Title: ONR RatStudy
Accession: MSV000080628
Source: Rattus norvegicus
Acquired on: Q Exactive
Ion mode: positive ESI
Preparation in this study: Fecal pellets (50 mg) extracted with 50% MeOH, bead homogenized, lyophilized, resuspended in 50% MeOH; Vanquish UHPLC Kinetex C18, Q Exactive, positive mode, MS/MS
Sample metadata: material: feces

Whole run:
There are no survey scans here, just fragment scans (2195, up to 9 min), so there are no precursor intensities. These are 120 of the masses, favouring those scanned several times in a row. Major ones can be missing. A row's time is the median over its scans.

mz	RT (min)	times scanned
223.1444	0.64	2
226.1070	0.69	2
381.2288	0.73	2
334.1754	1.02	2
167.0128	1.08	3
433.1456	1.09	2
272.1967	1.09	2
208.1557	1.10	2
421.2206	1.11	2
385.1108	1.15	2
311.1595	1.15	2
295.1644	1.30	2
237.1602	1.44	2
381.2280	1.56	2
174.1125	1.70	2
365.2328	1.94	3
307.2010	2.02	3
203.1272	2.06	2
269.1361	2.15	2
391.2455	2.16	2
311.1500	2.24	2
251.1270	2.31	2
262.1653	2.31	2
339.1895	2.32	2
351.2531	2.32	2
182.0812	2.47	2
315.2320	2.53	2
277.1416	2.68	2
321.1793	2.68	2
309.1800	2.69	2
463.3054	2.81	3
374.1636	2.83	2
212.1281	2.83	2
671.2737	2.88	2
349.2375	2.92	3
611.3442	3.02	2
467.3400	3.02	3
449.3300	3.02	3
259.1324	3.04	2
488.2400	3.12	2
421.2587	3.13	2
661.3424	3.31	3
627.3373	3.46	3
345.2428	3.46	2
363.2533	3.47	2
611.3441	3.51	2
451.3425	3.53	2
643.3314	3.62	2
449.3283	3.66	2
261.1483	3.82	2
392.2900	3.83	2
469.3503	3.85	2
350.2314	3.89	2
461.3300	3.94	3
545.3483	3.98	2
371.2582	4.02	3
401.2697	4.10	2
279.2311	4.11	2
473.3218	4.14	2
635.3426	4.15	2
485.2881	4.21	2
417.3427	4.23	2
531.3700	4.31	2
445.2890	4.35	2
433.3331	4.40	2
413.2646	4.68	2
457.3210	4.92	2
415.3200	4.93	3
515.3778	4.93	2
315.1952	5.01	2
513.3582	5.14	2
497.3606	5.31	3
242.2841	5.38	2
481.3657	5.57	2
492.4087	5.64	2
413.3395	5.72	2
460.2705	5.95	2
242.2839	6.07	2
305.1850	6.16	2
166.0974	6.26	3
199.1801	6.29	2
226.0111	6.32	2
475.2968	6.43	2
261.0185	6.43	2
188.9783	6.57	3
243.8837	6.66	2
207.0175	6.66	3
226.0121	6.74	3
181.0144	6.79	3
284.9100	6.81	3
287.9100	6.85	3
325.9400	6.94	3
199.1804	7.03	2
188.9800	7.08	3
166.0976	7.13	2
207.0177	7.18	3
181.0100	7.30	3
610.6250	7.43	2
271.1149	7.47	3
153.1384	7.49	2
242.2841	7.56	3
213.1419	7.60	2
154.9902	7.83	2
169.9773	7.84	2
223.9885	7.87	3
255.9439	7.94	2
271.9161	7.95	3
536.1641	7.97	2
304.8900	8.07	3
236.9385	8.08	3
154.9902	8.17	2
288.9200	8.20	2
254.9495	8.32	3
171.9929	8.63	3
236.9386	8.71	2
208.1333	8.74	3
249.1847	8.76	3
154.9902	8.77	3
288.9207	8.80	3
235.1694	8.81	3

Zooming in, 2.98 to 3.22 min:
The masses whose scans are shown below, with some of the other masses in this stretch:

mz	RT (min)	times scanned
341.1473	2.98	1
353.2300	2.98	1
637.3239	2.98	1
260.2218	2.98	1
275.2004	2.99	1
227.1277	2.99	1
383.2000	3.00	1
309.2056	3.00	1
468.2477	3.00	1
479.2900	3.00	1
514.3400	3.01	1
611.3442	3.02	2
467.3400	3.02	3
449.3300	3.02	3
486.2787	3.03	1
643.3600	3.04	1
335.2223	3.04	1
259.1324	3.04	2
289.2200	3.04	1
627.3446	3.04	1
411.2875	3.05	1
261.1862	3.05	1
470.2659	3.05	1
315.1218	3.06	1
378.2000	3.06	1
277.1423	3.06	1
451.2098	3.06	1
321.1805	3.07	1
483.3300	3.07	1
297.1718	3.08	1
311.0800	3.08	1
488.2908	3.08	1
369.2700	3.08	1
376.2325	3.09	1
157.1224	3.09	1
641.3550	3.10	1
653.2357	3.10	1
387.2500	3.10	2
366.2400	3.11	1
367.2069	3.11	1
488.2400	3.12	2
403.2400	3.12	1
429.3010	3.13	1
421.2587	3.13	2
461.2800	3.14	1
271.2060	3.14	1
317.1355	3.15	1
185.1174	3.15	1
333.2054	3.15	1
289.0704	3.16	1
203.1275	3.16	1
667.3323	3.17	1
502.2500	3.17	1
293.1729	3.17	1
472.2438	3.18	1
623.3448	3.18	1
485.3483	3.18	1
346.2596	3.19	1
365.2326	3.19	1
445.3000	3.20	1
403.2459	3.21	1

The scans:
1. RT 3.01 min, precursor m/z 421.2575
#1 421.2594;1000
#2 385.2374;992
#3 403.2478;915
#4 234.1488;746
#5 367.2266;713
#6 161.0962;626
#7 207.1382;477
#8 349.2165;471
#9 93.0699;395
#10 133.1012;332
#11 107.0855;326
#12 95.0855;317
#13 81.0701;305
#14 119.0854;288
Losses from the precursor: H2O to 403.2478, 2 H2O to 385.2374, 3 H2O to 367.2266. Low-mass fragments fit 133.1012 C10H13+, 119.0854 C9H11+, 107.0855 C8H11+, 95.0855 C7H11+, 93.0699 C7H9+, 81.0701 C6H9+. Formula candidates: C25H33N4O2+, score 0.10.

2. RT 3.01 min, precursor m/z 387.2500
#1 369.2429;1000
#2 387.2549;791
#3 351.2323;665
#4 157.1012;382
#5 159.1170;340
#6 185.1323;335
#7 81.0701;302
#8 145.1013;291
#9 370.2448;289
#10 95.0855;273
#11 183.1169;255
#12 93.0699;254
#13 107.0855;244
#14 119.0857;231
Ion formula C24H35O4+; adduct and structure open.
Assigned peaks: m/z 81.0701 C6H9+ | m/z 93.0699 C7H9+ | m/z 95.0855 C7H11+ | m/z 107.0855 C8H11+ | m/z 119.0857 C9H11+ | m/z 145.1013 C11H13+ | m/z 157.1012 C12H13+ | m/z 159.1170 C12H15+ | m/z 183.1169 C14H15+ | m/z 185.1323 C14H17+ | m/z 351.2323 C24H31O2+ (loss of 2 H2O) | m/z 369.2429 C24H33O3+ (loss of H2O) | m/z 387.2549 C24H35O4+ precursor

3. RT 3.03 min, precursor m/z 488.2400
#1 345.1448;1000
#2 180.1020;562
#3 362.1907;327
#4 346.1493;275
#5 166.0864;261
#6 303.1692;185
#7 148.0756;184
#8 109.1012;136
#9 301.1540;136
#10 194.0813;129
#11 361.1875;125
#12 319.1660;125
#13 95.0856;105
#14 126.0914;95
C25H34N3O7+; most likely C25H33N3O7 as [M+H]+. No structure assigned. This scan alone may not settle the call.
Assigned peaks: m/z 95.0856 C7H11+ | m/z 109.1012 C8H13+ | m/z 126.0914 C7H12NO+ | m/z 148.0756 C9H10NO+ | m/z 166.0864 C9H12NO2+ | m/z 180.1020 C10H14NO2+ | m/z 194.0813 C10H12NO3+ | m/z 301.1540 C17H21N2O3+ | m/z 303.1692 C17H23N2O3+ | m/z 319.1660 C17H23N2O4+ | m/z 345.1448 C18H21N2O5+ | m/z 361.1875 C20H27NO5+• | m/z 362.1907 C15H28N3O7+

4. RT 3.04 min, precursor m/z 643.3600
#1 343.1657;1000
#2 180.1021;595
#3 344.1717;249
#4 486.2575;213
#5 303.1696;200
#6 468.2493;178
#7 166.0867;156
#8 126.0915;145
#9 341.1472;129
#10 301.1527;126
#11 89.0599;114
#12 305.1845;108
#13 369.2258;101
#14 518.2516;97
Low-mass fragments fit 89.0599 C4H9O2+.

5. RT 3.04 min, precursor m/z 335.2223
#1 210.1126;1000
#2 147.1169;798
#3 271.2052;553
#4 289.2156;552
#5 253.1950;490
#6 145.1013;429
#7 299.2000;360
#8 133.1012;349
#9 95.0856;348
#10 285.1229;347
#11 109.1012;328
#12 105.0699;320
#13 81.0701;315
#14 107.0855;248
Ion formula C20H31O4+; adduct and structure open.
Assigned peaks: m/z 81.0701 C6H9+ | m/z 95.0856 C7H11+ | m/z 105.0699 C8H9+ | m/z 107.0855 C8H11+ | m/z 109.1012 C8H13+ | m/z 133.1012 C10H13+ | m/z 145.1013 C11H13+ | m/z 147.1169 C11H15+ | m/z 253.1950 C19H25+ | m/z 271.2052 C19H27O+ (loss of CH2O2 + H2O) | m/z 289.2156 C19H29O2+ (loss of CH2O2) | m/z 299.2000 C20H27O2+ (loss of 2 H2O)

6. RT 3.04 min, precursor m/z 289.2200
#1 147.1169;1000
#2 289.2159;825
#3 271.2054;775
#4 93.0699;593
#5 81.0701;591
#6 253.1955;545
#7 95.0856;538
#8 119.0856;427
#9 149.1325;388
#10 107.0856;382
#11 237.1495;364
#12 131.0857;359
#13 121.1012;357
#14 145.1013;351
Low-mass fragments fit 81.0701 C6H9+.

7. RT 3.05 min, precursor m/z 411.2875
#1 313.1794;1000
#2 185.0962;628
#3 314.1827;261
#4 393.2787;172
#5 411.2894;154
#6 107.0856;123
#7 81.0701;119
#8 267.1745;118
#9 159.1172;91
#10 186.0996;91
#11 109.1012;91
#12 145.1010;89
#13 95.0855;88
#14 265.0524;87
Ion formula C27H39O3+; adduct and structure open. May be an in-source fragment.
Assigned peaks: m/z 81.0701 C6H9+ | m/z 95.0855 C7H11+ | m/z 107.0856 C8H11+ | m/z 109.1012 C8H13+ | m/z 145.1010 C11H13+ | m/z 159.1172 C12H15+ | m/z 185.0962 C13H13O+ | m/z 267.1745 C19H23O+ | m/z 313.1794 C20H25O3+ (loss of C7H14) | m/z 393.2787 C27H37O2+ (loss of H2O) | m/z 411.2894 C27H39O3+ precursor

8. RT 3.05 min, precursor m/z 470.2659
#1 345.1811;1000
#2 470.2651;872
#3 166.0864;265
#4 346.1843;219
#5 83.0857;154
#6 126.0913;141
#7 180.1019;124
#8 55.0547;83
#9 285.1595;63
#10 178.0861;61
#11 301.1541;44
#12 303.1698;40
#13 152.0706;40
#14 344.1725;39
Low-mass fragments fit 83.0857 C6H11+, 55.0547 C4H7+. Formula candidates: C26H36N3O5+, score 0.14.

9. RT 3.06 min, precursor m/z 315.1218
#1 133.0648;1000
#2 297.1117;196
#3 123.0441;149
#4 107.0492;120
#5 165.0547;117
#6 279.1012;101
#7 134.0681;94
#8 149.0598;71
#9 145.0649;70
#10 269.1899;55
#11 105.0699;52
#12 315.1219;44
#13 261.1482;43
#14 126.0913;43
C18H19O5+; most likely C18H18O5 as [M+H]+. No structure assigned.
Assigned peaks: m/z 105.0699 C8H9+ | m/z 107.0492 C7H7O+ | m/z 123.0441 C7H7O2+ | m/z 133.0648 C9H9O+ | m/z 145.0649 C10H9O+ | m/z 149.0598 C9H9O2+ | m/z 165.0547 C9H9O3+ | m/z 279.1012 C18H15O3+ (loss of 2 H2O) | m/z 297.1117 C18H17O4+ (loss of H2O) | m/z 315.1219 C18H19O5+ precursor
Chance of each structure for C18H18O5 [M+H]+: 5-Hydroxyenterolactone, O=C1OCC(Cc2cccc(O)c2)C1Cc1cc(O)cc(O)c1 (0.26) | 4'-Hydroxyenterolactone, O=C1OCC(Cc2ccc(O)c(O)c2)C1Cc1cccc(O)c1 (0.10) | 4-Hydroxyenterolactone, O=C1OCC(Cc2cccc(O)c2)C1Cc1ccc(O)c(O)c1 (0.08) | 6'-Hydroxyenterolactone, O=C1OCC(Cc2cc(O)ccc2O)C1Cc1cccc(O)c1 (0.04) | 6-Hydroxyenterolactone, O=C1OCC(Cc2cccc(O)c2)C1Cc1cc(O)ccc1O (0.04) | not listed (0.48)

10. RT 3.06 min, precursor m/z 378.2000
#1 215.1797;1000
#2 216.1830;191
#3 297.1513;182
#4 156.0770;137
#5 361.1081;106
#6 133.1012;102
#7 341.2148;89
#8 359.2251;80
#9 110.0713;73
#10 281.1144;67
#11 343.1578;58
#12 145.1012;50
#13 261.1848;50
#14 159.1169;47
Low-mass fragments fit 145.1012 C11H13+, 133.1012 C10H13+.

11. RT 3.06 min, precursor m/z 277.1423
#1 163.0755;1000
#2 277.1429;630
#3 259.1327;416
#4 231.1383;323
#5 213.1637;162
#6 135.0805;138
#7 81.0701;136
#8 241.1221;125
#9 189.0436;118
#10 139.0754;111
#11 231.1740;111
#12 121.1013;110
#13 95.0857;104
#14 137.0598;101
Ion formula C16H21O4+; adduct and structure open.
Assigned peaks: m/z 81.0701 C6H9+ | m/z 95.0857 C7H11+ | m/z 135.0805 C9H11O+ | m/z 137.0598 C8H9O2+ | m/z 139.0754 C8H11O2+ | m/z 163.0755 C10H11O2+ | m/z 231.1383 C15H19O2+ (loss of CH2O2) | m/z 241.1221 C16H17O2+ (loss of 2 H2O) | m/z 259.1327 C16H19O3+ (loss of H2O) | m/z 277.1429 C16H21O4+ precursor

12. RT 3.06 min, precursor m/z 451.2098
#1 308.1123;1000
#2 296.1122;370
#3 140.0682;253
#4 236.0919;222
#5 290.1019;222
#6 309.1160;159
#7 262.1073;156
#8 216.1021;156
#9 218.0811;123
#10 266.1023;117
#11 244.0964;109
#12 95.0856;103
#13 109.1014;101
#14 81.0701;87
Ion formula probably C22H31N2O8+.
Assigned peaks: m/z 81.0701 C6H9+ | m/z 95.0856 C7H11+ | m/z 109.1014 C8H13+ | m/z 216.1021 C13H14NO2+ | m/z 218.0811 C12H12NO3+ | m/z 236.0919 C12H14NO4+ | m/z 244.0964 C14H14NO3+ | m/z 262.1073 C14H16NO4+ | m/z 266.1023 C13H16NO5+ | m/z 290.1019 C15H16NO5+ | m/z 296.1122 C14H18NO6+ | m/z 308.1123 C15H18NO6+

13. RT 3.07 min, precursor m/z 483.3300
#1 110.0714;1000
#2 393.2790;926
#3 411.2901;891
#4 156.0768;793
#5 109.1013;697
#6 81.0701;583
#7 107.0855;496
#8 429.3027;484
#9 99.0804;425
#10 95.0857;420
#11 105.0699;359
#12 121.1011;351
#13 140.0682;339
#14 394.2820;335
Ion formula probably C27H47O7+. This ion alone may not settle the call.
Assigned peaks: m/z 81.0701 C6H9+ | m/z 95.0857 C7H11+ | m/z 99.0804 C6H11O+ | m/z 105.0699 C8H9+ | m/z 107.0855 C8H11+ | m/z 109.1013 C8H13+ | m/z 393.2790 C27H37O2+ | m/z 411.2901 C27H39O3+ | m/z 429.3027 C27H41O4+ (loss of 3 H2O)

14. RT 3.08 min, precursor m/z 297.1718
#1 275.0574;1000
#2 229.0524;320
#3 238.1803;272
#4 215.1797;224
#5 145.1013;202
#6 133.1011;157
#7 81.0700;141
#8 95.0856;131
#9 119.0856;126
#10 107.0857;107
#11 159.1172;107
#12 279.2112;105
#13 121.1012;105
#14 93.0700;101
Low-mass fragments fit 159.1172 C12H15+, 145.1013 C11H13+, 133.1011 C10H13+, 119.0856 C9H11+, 107.0857 C8H11+, 95.0856 C7H11+, 93.0700 C7H9+, 81.0700 C6H9+.

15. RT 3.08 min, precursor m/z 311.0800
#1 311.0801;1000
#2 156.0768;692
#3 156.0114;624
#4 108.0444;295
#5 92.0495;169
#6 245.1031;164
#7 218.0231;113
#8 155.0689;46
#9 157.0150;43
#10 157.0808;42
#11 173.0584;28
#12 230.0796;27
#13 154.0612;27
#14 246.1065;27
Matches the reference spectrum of Sulfadimethoxine. Formula C12H14N4O4S, ion [M+H]+, structure COc1cc(NS(=O)(=O)c2ccc(N)cc2)nc(OC)n1. Could also be Sulfadoxine (COc1ncnc(NS(=O)(=O)c2ccc(N)cc2)c1OC).
Assigned peaks: m/z 92.0495 C6H6N+ | m/z 108.0444 C6H6NO+ | m/z 154.0612 C6H8N3O2+ | m/z 156.0114 C6H6NO2S+ | m/z 156.0768 C6H10N3O2+ | m/z 218.0231 C6H8N3O4S+ (loss of C6H7N) | m/z 245.1031 C12H13N4O2+ (loss of H2O2S) | m/z 311.0801 C12H15N4O4S+ precursor

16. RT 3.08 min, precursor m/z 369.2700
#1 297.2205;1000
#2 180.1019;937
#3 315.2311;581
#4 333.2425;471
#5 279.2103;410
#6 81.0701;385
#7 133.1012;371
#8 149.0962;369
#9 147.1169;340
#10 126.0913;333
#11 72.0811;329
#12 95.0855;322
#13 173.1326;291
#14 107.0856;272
Low-mass fragments fit 147.1169 C11H15+, 133.1012 C10H13+, 107.0856 C8H11+, 95.0855 C7H11+, 81.0701 C6H9+, 72.0811 C4H10N+.

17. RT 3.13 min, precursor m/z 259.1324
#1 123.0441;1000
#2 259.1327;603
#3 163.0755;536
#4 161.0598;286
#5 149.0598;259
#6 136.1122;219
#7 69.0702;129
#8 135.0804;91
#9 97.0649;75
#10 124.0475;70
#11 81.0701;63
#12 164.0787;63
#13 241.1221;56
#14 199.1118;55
Ion formula C16H19O3+; adduct and structure open.
Assigned peaks: m/z 69.0702 C5H9+ | m/z 81.0701 C6H9+ | m/z 97.0649 C6H9O+ | m/z 123.0441 C7H7O2+ | m/z 135.0804 C9H11O+ | m/z 149.0598 C9H9O2+ | m/z 161.0598 C10H9O2+ (loss of C6H10O) | m/z 163.0755 C10H11O2+ (loss of C6H8O) | m/z 199.1118 C14H15O+ (loss of C2H4O2) | m/z 241.1221 C16H17O2+ (loss of H2O) | m/z 259.1327 C16H19O3+ precursor

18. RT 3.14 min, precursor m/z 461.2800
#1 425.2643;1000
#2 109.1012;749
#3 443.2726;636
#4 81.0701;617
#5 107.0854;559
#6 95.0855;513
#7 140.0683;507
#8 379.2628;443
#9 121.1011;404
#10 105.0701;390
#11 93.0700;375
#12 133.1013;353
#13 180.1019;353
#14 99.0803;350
Low-mass fragments fit 133.1013 C10H13+, 109.1012 C8H13+, 107.0854 C8H11+, 105.0701 C8H9+, 95.0855 C7H11+, 93.0700 C7H9+, 81.0701 C6H9+. Formula candidates: C26H41N2O3S+, score 0.16.

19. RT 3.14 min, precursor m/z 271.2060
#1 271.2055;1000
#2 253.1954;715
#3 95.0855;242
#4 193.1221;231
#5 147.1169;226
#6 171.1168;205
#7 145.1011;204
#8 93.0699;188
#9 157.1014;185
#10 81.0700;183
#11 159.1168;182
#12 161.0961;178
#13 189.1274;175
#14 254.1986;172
Ion formula C19H27O+; adduct and structure open.
Assigned peaks: m/z 81.0700 C6H9+ | m/z 93.0699 C7H9+ | m/z 95.0855 C7H11+ | m/z 145.1011 C11H13+ | m/z 147.1169 C11H15+ | m/z 157.1014 C12H13+ | m/z 159.1168 C12H15+ | m/z 161.0961 C11H13O+ | m/z 171.1168 C13H15+ | m/z 189.1274 C13H17O+ (loss of C6H10) | m/z 253.1954 C19H25+ (loss of H2O) | m/z 271.2055 C19H27O+ precursor

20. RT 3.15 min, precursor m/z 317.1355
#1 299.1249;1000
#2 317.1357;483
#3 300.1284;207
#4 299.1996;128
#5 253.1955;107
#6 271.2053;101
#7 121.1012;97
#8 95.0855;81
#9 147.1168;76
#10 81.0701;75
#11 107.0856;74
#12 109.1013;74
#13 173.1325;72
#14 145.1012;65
C16H22NaO5+; most likely C16H22O5 as [M+Na]+. No structure assigned.
Assigned peaks: m/z 81.0701 C6H9+ | m/z 95.0855 C7H11+ | m/z 107.0856 C8H11+ | m/z 109.1013 C8H13+ | m/z 145.1012 C11H13+ | m/z 147.1168 C11H15+ | m/z 173.1325 C13H17+ | m/z 299.1249 C16H20NaO4+ (loss of H2O) | m/z 317.1357 C16H22NaO5+ precursor

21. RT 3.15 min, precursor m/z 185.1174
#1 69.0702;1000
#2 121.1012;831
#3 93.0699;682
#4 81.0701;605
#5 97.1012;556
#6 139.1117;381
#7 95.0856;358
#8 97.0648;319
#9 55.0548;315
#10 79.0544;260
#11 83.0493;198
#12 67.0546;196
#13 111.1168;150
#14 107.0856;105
C10H17O3+; most likely C10H16O3 as [M+H]+. No structure assigned.
Assigned peaks: m/z 55.0548 C4H7+ | m/z 67.0546 C5H7+ | m/z 69.0702 C5H9+ | m/z 79.0544 C6H7+ | m/z 81.0701 C6H9+ | m/z 83.0493 C5H7O+ | m/z 93.0699 C7H9+ (loss of C3H8O3) | m/z 95.0856 C7H11+ (loss of C3H6O3) | m/z 97.0648 C6H9O+ (loss of C4H8O2) | m/z 97.1012 C7H13+ (loss of C3H4O3) | m/z 107.0856 C8H11+ (loss of C2H6O3) | m/z 111.1168 C8H15+ (loss of C2H2O3) | m/z 139.1117 C9H15O+ (loss of CH2O2)
Chance of each structure: Sebacic acid, O=C(O)CCCCCCCCC(=O)O as [M+H-H2O]+ (0.18) | oxacycloundecane-2,11-dione, O=C1CCCCCCCCC(=O)O1 as [M+H]+ (0.03) | not listed (0.79)

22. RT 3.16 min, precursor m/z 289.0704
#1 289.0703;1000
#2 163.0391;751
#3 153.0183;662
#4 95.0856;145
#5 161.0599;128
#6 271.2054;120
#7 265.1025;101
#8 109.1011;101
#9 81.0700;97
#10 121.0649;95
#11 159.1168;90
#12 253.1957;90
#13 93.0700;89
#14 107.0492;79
[M+H]+ of C15H12O6; a weak lead is Eriodictyol, O=C1CC(c2ccc(O)c(O)c2)Oc2cc(O)cc(O)c21 or something close to it.
Assigned peaks: m/z 93.0700 C7H9+ | m/z 107.0492 C7H7O+ | m/z 121.0649 C8H9O+ | m/z 153.0183 C7H5O4+ | m/z 161.0599 C10H9O2+ | m/z 163.0391 C9H7O3+ | m/z 289.0703 C15H13O6+ precursor
Chance of each structure for C15H12O6 [M+H]+: Eriodictyol, O=C1CC(c2ccc(O)c(O)c2)Oc2cc(O)cc(O)c21 (0.35) | 2',3,4,4',6'-pentahydroxychalcone, O=C(C=Cc1ccc(O)c(O)c1)c1c(O)cc(O)cc1O (0.20) | Okanin, O=C(C=Cc1ccc(O)c(O)c1)c1ccc(O)c(O)c1O (0.06) | not listed (0.39)

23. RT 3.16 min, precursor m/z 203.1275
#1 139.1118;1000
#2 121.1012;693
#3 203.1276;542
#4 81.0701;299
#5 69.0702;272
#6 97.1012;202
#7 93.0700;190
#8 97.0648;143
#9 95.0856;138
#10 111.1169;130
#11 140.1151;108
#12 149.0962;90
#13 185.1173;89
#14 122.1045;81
Putatively Sebacic acid (C10H18O4, [M+H]+): O=C(O)CCCCCCCCC(=O)O Shorthand FA 10:1;O2.
Assigned peaks: m/z 69.0702 C5H9+ | m/z 81.0701 C6H9+ | m/z 93.0700 C7H9+ | m/z 95.0856 C7H11+ | m/z 97.0648 C6H9O+ | m/z 97.1012 C7H13+ | m/z 111.1169 C8H15+ (loss of C2H4O4) | m/z 139.1118 C9H15O+ (loss of CH2O2 + H2O) | m/z 149.0962 C10H13O+ (loss of 3 H2O) | m/z 203.1276 C10H19O4+ precursor

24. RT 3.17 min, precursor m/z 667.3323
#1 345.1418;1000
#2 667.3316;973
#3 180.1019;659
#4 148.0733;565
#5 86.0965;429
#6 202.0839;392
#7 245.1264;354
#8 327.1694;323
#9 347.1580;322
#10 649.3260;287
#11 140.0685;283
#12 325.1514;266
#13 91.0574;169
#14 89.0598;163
C33H48N4NaO9+; most likely C33H48N4O9 as [M+Na]+. No structure assigned.
Assigned peaks: m/z 86.0965 C5H12N+ | m/z 140.0685 C5H11NNaO2+ | m/z 148.0733 C7H11NNaO+ | m/z 180.1019 C10H14NO2+ | m/z 202.0839 C10H13NNaO2+ | m/z 245.1264 C12H18N2NaO2+ | m/z 667.3316 C33H48N4NaO9+ precursor

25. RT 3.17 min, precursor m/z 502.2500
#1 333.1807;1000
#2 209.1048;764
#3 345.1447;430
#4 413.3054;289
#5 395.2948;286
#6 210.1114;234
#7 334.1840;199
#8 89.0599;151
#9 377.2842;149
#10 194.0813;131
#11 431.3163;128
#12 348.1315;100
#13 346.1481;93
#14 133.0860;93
Ion formula probably C21H36N5O9+. The call may need more than this one scan.
Assigned peaks: m/z 89.0599 C4H9O2+ | m/z 133.0860 C6H13O3+ | m/z 194.0813 C10H12NO3+ | m/z 333.1807 C18H25N2O4+ | m/z 345.1447 C18H21N2O5+ | m/z 348.1315 C14H22NO9+
Chance of each structure for C21H35N5O9 [M+H]+: CC(N)C(=O)NC(CO)C(=O)N1CCCC1C(=O)NC(CCC(=O)O)C(=O)NC(C(=O)O)C(C)C (in silico) (0.10) | not listed (0.90)

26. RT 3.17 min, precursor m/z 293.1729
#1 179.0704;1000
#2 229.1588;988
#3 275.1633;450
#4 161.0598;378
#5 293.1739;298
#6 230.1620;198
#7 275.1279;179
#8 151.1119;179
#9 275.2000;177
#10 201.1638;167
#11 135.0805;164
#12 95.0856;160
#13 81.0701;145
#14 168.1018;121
Ion formula probably C17H25O4+.
Assigned peaks: m/z 81.0701 C6H9+ | m/z 95.0856 C7H11+ | m/z 135.0805 C9H11O+ | m/z 151.1119 C10H15O+ | m/z 161.0598 C10H9O2+ | m/z 179.0704 C10H11O3+ | m/z 201.1638 C15H21+ (loss of C2H4O4) | m/z 229.1588 C16H21O+ (loss of CH2O2 + H2O) | m/z 275.1633 C17H23O3+ (loss of H2O) | m/z 293.1739 C17H25O4+ precursor

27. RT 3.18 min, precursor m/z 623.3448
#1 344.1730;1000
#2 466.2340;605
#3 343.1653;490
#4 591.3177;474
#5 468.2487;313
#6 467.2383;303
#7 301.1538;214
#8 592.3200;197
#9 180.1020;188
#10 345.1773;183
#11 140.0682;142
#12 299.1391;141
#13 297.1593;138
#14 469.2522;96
Losses from the precursor: CH4O to 591.3177.

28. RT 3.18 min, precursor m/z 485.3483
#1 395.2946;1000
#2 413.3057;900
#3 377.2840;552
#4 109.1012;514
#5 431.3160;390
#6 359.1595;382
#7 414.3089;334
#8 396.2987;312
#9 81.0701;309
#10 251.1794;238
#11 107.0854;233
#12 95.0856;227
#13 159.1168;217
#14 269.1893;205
Ion formula probably C27H49O7+.
Assigned peaks: m/z 81.0701 C6H9+ | m/z 95.0856 C7H11+ | m/z 107.0854 C8H11+ | m/z 109.1012 C8H13+ | m/z 159.1168 C12H15+ | m/z 251.1794 C19H23+ | m/z 395.2946 C27H39O2+ | m/z 413.3057 C27H41O3+ | m/z 431.3160 C27H43O4+ (loss of 3 H2O)

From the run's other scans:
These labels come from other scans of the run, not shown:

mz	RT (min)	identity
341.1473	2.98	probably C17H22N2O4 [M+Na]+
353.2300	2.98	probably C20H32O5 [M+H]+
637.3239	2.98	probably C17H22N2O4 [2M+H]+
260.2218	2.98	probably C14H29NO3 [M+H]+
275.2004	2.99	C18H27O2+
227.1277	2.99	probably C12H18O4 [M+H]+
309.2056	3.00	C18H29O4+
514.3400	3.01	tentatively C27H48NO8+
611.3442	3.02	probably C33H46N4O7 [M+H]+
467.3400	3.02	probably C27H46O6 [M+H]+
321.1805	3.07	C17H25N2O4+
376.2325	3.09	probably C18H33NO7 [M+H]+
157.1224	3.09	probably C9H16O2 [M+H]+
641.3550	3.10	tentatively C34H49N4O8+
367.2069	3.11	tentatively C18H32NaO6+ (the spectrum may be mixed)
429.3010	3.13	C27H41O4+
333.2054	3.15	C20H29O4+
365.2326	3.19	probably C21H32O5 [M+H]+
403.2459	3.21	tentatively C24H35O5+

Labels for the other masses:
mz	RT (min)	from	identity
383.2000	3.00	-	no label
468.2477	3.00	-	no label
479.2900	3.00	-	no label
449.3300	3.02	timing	probably [M+H-H2O]+ of the molecule that gives 467.3400 (C27H46O6)
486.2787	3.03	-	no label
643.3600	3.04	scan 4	no label
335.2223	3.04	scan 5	C20H31O4+
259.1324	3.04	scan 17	C16H19O3+
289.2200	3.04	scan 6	no label
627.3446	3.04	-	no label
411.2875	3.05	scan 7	probably C27H39O3+
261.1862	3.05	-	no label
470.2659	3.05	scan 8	no label
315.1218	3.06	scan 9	probably C18H18O5 [M+H]+
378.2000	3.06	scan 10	no label
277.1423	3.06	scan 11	C16H21O4+
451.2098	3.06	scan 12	tentatively C22H31N2O8+
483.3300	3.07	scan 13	tentatively C27H47O7+
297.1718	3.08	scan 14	no label
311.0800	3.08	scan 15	putatively Sulfadimethoxine or an isomer, C12H14N4O4S [M+H]+, often an added standard
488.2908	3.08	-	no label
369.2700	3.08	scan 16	no label
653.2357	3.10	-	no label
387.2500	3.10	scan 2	C24H35O4+
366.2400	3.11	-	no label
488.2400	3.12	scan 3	probably C25H33N3O7 [M+H]+
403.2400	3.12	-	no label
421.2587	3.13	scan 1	no label
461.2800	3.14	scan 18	no label
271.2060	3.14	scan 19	C19H27O+
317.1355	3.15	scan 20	probably C16H22O5 [M+Na]+
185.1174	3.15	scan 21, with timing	probably [M+H-H2O]+ of the molecule that gives 203.1275 (putatively Sebacic acid)
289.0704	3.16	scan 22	tentatively Eriodictyol or an isomer, C15H12O6 [M+H]+
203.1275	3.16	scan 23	putatively Sebacic acid, C10H18O4 [M+H]+
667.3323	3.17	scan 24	probably C33H48N4O9 [M+Na]+
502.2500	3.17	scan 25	tentatively C21H36N5O9+
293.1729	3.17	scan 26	tentatively C17H25O4+
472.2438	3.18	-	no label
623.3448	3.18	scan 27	no label
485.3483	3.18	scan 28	tentatively C27H49O7+
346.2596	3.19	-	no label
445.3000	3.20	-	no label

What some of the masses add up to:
- At 3.02 min, 2 masses probably come from one molecule, C27H46O6: 467.3400 [M+H]+ and 449.3300 [M+H-H2O]+.
- At 3.16 min, 2 masses probably come from one molecule, putatively Sebacic acid (C10H18O4): 203.1275 [M+H]+ and 185.1174 [M+H-H2O]+.